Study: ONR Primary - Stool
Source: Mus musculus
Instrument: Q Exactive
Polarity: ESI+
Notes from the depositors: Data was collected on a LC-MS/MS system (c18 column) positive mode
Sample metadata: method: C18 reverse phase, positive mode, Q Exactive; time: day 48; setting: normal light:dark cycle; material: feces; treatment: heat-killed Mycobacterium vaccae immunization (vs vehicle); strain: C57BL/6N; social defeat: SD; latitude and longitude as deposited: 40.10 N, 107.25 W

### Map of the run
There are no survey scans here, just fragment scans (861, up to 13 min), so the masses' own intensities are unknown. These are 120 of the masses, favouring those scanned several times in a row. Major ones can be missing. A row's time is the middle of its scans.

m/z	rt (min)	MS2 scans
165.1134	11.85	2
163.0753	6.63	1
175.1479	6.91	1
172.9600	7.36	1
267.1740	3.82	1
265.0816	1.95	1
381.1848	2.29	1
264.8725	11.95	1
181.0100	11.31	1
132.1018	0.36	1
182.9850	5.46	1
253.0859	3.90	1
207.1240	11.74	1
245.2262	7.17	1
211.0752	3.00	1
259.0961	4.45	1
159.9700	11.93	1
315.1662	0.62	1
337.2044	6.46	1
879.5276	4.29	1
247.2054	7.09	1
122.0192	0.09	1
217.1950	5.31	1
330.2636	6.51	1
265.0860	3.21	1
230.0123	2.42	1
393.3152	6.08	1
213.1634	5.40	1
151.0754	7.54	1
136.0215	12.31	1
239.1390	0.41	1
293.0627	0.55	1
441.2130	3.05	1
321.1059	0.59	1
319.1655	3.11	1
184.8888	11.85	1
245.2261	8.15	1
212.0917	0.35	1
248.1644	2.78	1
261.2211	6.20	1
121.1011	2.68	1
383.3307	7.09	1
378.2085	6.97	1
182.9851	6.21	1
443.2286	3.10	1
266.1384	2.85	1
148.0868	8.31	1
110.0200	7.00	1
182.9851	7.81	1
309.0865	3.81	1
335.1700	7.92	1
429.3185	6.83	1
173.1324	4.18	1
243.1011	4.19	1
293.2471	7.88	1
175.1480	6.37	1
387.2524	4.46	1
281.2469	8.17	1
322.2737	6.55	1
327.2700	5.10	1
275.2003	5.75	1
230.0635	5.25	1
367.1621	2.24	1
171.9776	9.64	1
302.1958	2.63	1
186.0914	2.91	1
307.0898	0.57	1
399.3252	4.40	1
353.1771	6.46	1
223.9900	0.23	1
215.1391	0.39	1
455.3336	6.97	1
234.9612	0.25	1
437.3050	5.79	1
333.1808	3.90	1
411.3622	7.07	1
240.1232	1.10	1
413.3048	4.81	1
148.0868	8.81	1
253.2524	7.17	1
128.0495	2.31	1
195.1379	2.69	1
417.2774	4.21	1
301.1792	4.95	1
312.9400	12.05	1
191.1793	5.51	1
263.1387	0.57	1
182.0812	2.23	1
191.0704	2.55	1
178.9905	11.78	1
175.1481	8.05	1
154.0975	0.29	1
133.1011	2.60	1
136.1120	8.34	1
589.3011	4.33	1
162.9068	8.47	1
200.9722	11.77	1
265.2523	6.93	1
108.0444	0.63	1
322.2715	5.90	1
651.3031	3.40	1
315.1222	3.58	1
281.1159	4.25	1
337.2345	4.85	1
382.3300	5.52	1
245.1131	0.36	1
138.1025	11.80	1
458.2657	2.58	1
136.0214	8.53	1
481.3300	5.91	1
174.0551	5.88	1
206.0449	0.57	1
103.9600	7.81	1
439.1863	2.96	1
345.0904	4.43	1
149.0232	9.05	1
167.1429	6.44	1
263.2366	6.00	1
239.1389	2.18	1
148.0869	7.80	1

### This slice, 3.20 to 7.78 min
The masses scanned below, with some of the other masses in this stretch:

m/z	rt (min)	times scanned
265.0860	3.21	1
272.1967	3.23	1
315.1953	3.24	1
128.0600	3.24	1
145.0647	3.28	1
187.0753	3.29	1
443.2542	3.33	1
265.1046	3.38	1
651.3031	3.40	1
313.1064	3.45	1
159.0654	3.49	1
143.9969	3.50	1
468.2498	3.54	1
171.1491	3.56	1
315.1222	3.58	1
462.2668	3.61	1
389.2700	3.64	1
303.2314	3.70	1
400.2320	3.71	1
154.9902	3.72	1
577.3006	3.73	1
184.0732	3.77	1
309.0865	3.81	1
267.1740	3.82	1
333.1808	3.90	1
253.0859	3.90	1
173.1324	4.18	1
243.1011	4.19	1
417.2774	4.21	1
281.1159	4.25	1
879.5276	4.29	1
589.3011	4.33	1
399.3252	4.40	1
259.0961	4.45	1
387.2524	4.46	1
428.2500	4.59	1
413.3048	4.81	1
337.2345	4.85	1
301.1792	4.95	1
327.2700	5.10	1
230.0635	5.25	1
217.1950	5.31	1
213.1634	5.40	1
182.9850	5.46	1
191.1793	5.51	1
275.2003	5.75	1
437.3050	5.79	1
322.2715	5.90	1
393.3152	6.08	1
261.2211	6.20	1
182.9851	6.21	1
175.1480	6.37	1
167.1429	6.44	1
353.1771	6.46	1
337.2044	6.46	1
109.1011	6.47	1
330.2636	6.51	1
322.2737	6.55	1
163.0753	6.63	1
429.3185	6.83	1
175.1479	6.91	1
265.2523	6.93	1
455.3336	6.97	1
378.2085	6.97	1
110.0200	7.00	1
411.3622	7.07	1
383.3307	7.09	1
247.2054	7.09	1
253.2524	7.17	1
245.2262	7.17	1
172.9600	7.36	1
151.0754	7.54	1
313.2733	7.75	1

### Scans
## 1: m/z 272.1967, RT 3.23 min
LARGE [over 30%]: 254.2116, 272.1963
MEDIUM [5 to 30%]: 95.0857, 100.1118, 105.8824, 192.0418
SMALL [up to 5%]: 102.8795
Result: Best ion formula, uncertain: C13H26N3O3+. A better scan would help confirm this.

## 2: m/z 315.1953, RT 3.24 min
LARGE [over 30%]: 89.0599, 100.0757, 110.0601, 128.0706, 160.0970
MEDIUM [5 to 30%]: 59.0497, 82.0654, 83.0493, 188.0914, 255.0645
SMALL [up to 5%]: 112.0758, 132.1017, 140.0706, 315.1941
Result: Ion formula C20H27O3+; adduct and structure open. This ion alone may not settle the call. Much of the strong signal is not assigned to this ion.

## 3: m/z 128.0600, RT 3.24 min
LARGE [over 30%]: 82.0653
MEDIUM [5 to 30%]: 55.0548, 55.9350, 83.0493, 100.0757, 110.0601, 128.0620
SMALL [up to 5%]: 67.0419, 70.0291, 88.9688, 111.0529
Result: Fragments with one fitting formula: 83.0493 C5H7O+, 82.0653 C5H8N+, 55.0548 C4H7+. No confident formula. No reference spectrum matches.

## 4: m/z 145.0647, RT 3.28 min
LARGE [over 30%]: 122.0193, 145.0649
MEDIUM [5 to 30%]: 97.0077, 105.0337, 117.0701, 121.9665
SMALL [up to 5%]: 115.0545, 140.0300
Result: Ion formula C10H9O+; adduct and structure open. A better scan would help confirm this. Much of the strong signal is not assigned to this ion.

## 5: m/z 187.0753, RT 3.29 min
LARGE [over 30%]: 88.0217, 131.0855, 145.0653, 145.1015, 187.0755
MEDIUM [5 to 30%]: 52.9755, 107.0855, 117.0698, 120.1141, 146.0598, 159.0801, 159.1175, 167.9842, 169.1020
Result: Best ion formula, uncertain: C12H11O2+.

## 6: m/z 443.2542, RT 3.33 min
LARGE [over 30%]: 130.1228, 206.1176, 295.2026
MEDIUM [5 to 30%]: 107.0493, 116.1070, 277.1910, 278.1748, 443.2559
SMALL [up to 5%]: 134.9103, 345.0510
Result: Ion C25H35N2O5+, likely [M+H]+ of C25H34N2O5; structure open.
Candidates for C25H34N2O5 [M+H]+, with the chance of each:
O=C(CCc1ccc(O)cc1)NCCCN(CCCCO)C(=O)CCc1ccc(O)cc1 (in silico), p=0.18
not listed, p=0.82
Peak assignments:
443.2559 C25H35N2O5+ (precursor)
295.2026 C16H27N2O3+ (C9H8O2 lost)
278.1748 C16H24NO3+ (C9H11NO2 lost)
277.1910 C16H25N2O2+ (C9H10O3 lost)
206.1176 C12H16NO2+
130.1228 C7H16NO+
116.1070 C6H14NO+
107.0493 C7H7O+

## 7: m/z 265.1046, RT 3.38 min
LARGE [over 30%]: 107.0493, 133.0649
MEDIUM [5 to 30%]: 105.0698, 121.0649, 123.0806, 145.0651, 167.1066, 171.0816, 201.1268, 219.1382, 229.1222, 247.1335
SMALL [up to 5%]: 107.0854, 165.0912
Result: Best ion formula, uncertain: C12H18NaO5+. A better scan would help confirm this.
Peak assignments:
167.1066 C10H15O2+ (C2H3NaO3 lost)
165.0912 C10H13O2+ (C2H5NaO3 lost)
145.0651 C10H9O+
133.0649 C9H9O+
123.0806 C8H11O+ (C4H7NaO4 lost)
121.0649 C8H9O+ (C4H9NaO4 lost)
107.0854 C8H11+ (C4H7NaO5 lost)
107.0493 C7H7O+ (C5H11NaO4 lost)
105.0698 C8H9+ (C4H9NaO5 lost)

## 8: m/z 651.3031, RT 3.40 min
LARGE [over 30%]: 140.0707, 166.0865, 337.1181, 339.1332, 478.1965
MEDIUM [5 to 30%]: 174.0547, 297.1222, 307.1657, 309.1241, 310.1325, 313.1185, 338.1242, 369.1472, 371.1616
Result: Ion C34H43N4O9+, likely [M+H]+ of C34H42N4O9; structure open.
Peak assignments:
478.1965 C26H28N3O6+ (C8H15NO3 lost)
371.1616 C20H23N2O5+
369.1472 C23H19N3O2+•
339.1332 C19H19N2O4+
337.1181 C19H17N2O4+
313.1185 C17H17N2O4+
309.1241 C18H17N2O3+
307.1657 C16H23N2O4+
174.0547 C10H8NO2+
166.0865 C9H12NO2+
140.0707 C7H10NO2+

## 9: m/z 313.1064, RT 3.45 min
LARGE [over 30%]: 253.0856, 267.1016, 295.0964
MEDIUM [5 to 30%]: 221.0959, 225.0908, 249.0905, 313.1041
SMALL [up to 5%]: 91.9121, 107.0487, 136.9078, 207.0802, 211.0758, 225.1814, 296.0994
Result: Ion C18H17O5+, likely [M+H]+ of C18H16O5; structure open.
Peak assignments:
313.1041 C18H17O5+ (precursor)
295.0964 C18H15O4+ (H2O lost)
267.1016 C17H15O3+ (CH2O2 lost)
253.0856 C16H13O3+ (C2H4O2 lost)
249.0905 C17H13O2+ (CH2O2 + H2O lost)
225.0908 C15H13O2+ (C3H4O3 lost)
221.0959 C16H13O+ (C2H4O4 lost)

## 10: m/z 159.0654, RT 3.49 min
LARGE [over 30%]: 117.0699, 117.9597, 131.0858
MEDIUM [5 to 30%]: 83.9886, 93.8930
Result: Best ion formula, uncertain: C7H11O4+. A better scan would help confirm this.

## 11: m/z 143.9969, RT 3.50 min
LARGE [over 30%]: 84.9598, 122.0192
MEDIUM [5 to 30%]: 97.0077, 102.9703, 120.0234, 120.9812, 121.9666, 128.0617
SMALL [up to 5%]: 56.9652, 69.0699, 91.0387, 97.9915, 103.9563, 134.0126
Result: Likely inorganic or metal-containing ion. A better scan would help confirm this.

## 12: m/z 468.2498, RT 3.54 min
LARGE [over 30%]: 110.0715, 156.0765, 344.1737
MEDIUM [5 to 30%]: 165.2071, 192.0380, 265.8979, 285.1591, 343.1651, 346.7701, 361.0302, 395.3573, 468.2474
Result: Fragments with one fitting formula: 156.0765 C6H10N3O2+, 110.0715 C5H8N3+. Tentative formulas, best first: C26H34N3O5+, score 0.14. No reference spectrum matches.

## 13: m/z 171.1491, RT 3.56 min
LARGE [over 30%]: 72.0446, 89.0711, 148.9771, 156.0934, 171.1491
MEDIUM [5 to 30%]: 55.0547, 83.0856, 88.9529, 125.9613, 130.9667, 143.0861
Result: Tentatively 3-Cyclohexyl-1,1-dimethylurea, CN(C)C(=O)NC1CCCCC1 (C9H18N2O, [M+H]+).
Candidates for C9H18N2O [M+H]+, with the chance of each:
3-Cyclohexyl-1,1-dimethylurea, CN(C)C(=O)NC1CCCCC1, p=0.55
not listed, p=0.45
Peak assignments:
171.1491 C9H19N2O+ (precursor)
89.0711 C3H9N2O+ (C6H10 lost)
83.0856 C6H11+ (C3H8N2O lost)
72.0446 C3H6NO+ (C6H13N lost)
55.0547 C4H7+ (C5H12N2O lost)

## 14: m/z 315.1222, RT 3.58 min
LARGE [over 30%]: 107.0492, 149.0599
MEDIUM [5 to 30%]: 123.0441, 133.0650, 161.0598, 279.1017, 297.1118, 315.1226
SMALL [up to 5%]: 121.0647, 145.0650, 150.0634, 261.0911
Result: Ion C18H19O5+, likely [M+H]+ of C18H18O5; structure open.
Candidates for C18H18O5 [M+H]+, with the chance of each:
4-Hydroxyenterolactone, O=C1OCC(Cc2cccc(O)c2)C1Cc1ccc(O)c(O)c1, p=0.23
4'-Hydroxyenterolactone, O=C1OCC(Cc2ccc(O)c(O)c2)C1Cc1cccc(O)c1, p=0.20
5-Hydroxyenterolactone, O=C1OCC(Cc2cccc(O)c2)C1Cc1cc(O)cc(O)c1, p=0.06
2'-Hydroxyenterolactone, O=C1OCC(Cc2cccc(O)c2O)C1Cc1cccc(O)c1, p=0.05
not listed, p=0.46
Peak assignments:
315.1226 C18H19O5+ (precursor)
297.1118 C18H17O4+ (H2O lost)
279.1017 C18H15O3+ (2 H2O lost)
261.0911 C18H13O2+ (3 H2O lost)
161.0598 C10H9O2+ (C8H10O3 lost)
149.0599 C9H9O2+ (C9H10O3 lost)
145.0650 C10H9O+ (C8H10O4 lost)
133.0650 C9H9O+ (C9H10O4 lost)
123.0441 C7H7O2+ (C11H12O3 lost)
121.0647 C8H9O+ (C10H10O4 lost)
107.0492 C7H7O+

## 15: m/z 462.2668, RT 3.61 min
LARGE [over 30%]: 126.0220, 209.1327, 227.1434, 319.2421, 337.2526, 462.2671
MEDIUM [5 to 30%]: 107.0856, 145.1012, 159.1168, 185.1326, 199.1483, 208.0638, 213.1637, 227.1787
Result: Best ion formula, uncertain: C26H40NO4S+.
Peak assignments:
462.2671 C26H40NO4S+ (precursor)
337.2526 C24H33O+ (C2H7NO3S lost)
319.2421 C24H31+
227.1787 C17H23+
227.1434 C16H19O+
213.1637 C16H21+
209.1327 C16H17+
208.0638 C7H14NO4S+
199.1483 C15H19+
185.1326 C14H17+
159.1168 C12H15+
145.1012 C11H13+
126.0220 C2H8NO3S+
107.0856 C8H11+

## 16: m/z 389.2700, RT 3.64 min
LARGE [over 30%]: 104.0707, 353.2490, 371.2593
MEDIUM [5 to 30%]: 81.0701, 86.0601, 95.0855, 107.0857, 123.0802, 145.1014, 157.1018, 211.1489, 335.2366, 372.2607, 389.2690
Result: Best ion formula, uncertain: C24H37O4+. Likely class: Steroids and steroid derivatives.
Peak assignments:
389.2690 C24H37O4+ (precursor)
371.2593 C24H35O3+ (H2O lost)
353.2490 C24H33O2+ (2 H2O lost)
335.2366 C24H31O+ (3 H2O lost)
211.1489 C16H19+ (C8H18O4 lost)
157.1018 C12H13+
145.1014 C11H13+
123.0802 C8H11O+
107.0857 C8H11+
95.0855 C7H11+
81.0701 C6H9+

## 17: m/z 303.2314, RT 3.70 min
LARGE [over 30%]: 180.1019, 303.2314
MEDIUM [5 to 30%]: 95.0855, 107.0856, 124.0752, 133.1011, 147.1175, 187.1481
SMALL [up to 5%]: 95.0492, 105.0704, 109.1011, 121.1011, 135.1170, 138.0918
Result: Ion formula C20H31O2+; adduct and structure open. A better scan would help confirm this. Much of the strong signal is not assigned to this ion.

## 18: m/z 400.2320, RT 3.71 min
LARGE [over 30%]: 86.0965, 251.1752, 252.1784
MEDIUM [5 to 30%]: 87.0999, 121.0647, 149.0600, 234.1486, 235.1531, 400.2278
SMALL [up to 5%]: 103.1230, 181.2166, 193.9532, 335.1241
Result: Best ion formula, uncertain: C23H31N2O4+. What was isolated is the M+1 isotope of that ion.

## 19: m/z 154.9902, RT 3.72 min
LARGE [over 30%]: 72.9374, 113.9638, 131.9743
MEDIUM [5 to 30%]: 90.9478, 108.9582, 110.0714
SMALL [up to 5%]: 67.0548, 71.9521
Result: Likely inorganic or metal-containing ion.

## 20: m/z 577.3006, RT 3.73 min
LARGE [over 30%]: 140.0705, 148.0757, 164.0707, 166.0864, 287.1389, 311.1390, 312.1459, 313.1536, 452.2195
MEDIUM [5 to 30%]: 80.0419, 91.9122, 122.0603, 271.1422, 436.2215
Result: Best ion formula, uncertain: C32H41N4O6+.
Peak assignments:
312.1459 C18H20N2O3+•
311.1390 C18H19N2O3+
287.1389 C16H19N2O3+
166.0864 C9H12NO2+
164.0707 C9H10NO2+
148.0757 C9H10NO+
140.0705 C7H10NO2+
122.0603 C7H8NO+

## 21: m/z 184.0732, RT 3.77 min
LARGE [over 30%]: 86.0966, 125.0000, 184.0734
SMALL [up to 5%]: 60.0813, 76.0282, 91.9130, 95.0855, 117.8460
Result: Tentatively Phosphocholine, C[N+](C)(C)CCOP(=O)([O-])O (C5H15NO4P, [M]+).
Candidates for C5H14NO4P [M]+, with the chance of each:
Phosphocholine, C[N+](C)(C)CCOP(=O)([O-])O, p=0.62
not listed, p=0.38
Peak assignments:
184.0734 C5H15NO4P+ (precursor)
125.0000 C2H6O4P+ (C3H9N lost)
86.0966 C5H12N+ (H3PO4 lost)
60.0813 C3H10N+ (C2H5O4P lost)

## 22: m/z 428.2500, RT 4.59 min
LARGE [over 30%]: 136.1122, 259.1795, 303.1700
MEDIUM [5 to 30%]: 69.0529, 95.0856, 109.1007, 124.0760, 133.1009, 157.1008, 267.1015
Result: Fragments with one fitting formula: 157.1008 C12H13+, 136.1122 C9H14N+, 133.1009 C10H13+, 124.0760 C7H10NO+, 109.1007 C8H13+, 95.0856 C7H11+. No confident formula. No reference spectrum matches.

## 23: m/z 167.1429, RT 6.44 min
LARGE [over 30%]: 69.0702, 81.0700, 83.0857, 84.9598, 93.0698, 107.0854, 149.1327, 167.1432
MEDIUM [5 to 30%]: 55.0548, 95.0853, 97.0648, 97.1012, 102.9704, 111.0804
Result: Ion formula C11H19O+; adduct and structure open.
Peak assignments:
167.1432 C11H19O+ (precursor)
149.1327 C11H17+ (H2O lost)
111.0804 C7H11O+ (C4H8 lost)
107.0854 C8H11+ (C3H8O lost)
97.1012 C7H13+ (C4H6O lost)
97.0648 C6H9O+ (C5H10 lost)
95.0853 C7H11+ (C4H8O lost)
93.0698 C7H9+ (C4H10O lost)
83.0857 C6H11+ (C5H8O lost)
81.0700 C6H9+ (C5H10O lost)
69.0702 C5H9+ (C6H10O lost)
55.0548 C4H7+ (C7H12O lost)

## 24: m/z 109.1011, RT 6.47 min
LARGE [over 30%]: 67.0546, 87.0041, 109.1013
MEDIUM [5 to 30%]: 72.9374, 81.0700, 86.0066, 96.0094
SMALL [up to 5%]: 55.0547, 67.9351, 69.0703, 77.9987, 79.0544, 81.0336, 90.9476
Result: Ion formula C8H13+; adduct and structure open.

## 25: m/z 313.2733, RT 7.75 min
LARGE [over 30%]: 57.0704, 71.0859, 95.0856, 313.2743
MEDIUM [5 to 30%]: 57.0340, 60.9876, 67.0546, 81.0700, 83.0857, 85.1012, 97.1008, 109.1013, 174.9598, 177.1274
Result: Likely the lipid MG 16:0 (C19H38O4, [M+H-H2O]+).
Peak assignments:
313.2743 C19H37O3+ (precursor)
109.1013 C8H13+
97.1008 C7H13+
95.0856 C7H11+
85.1012 C6H13+
83.0857 C6H11+
81.0700 C6H9+
71.0859 C5H11+
67.0546 C5H7+
57.0704 C4H9+
57.0340 C3H5O+

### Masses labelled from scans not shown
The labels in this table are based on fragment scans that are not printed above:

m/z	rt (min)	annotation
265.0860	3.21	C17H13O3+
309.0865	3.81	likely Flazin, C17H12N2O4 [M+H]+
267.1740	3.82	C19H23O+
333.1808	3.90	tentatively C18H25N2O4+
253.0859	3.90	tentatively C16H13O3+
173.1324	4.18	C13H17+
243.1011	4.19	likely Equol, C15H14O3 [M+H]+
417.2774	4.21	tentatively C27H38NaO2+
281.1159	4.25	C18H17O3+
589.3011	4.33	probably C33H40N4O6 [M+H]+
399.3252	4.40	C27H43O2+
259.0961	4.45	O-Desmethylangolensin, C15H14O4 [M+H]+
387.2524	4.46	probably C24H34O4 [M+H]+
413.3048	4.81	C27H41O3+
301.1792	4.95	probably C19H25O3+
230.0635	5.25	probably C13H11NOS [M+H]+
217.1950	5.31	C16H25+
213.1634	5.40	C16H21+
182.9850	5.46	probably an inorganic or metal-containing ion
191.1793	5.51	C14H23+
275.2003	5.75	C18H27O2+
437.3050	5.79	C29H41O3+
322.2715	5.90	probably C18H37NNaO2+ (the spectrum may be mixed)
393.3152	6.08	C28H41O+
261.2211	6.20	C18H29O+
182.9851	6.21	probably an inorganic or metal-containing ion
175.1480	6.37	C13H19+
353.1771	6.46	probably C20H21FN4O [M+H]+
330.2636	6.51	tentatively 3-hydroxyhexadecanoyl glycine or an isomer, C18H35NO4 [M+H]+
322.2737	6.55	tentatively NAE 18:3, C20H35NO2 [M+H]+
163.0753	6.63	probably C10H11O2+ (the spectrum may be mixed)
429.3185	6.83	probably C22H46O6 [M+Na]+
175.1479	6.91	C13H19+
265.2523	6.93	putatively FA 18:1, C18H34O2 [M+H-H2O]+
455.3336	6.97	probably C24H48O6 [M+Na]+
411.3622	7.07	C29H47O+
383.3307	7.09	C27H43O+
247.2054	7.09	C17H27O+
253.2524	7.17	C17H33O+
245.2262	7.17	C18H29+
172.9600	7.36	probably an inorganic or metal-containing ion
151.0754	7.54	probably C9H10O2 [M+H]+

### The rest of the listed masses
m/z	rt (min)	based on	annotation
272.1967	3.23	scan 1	tentatively C13H26N3O3+
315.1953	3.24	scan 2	probably C20H27O3+ (the spectrum may be mixed)
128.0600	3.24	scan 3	unassigned
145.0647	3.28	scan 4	probably C10H9O+ (the spectrum may be mixed)
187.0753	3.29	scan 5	tentatively C12H11O2+
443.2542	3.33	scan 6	probably C25H34N2O5 [M+H]+
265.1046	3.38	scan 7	tentatively C12H18NaO5+
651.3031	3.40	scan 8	probably C34H42N4O9 [M+H]+
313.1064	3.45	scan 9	probably C18H16O5 [M+H]+
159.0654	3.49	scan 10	tentatively C7H11O4+
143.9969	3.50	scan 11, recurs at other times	probably an inorganic or metal-containing ion (perhaps background, or a peak's tail)
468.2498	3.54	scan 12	unassigned
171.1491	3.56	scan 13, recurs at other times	tentatively 3-Cyclohexyl-1,1-dimethylurea, C9H18N2O [M+H]+ (perhaps background, or a peak's tail)
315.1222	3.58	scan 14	probably C18H18O5 [M+H]+
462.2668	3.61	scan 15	tentatively C26H40NO4S+
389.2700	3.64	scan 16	tentatively C24H37O4+
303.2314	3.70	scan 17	probably C20H31O2+ (the spectrum may be mixed)
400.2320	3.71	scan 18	perhaps an isotope peak of C23H31N2O4+
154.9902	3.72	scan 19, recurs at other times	probably an inorganic or metal-containing ion (perhaps background, or a peak's tail)
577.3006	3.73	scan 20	tentatively C32H41N4O6+
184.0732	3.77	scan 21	tentatively Phosphocholine, C5H15NO4P [M]+
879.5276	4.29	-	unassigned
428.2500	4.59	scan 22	unassigned
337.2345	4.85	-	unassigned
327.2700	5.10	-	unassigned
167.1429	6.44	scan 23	C11H19O+
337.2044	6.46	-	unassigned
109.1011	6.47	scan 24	probably C8H13+
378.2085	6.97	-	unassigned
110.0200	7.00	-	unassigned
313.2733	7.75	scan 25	likely MG 16:0, C19H38O4 [M+H-H2O]+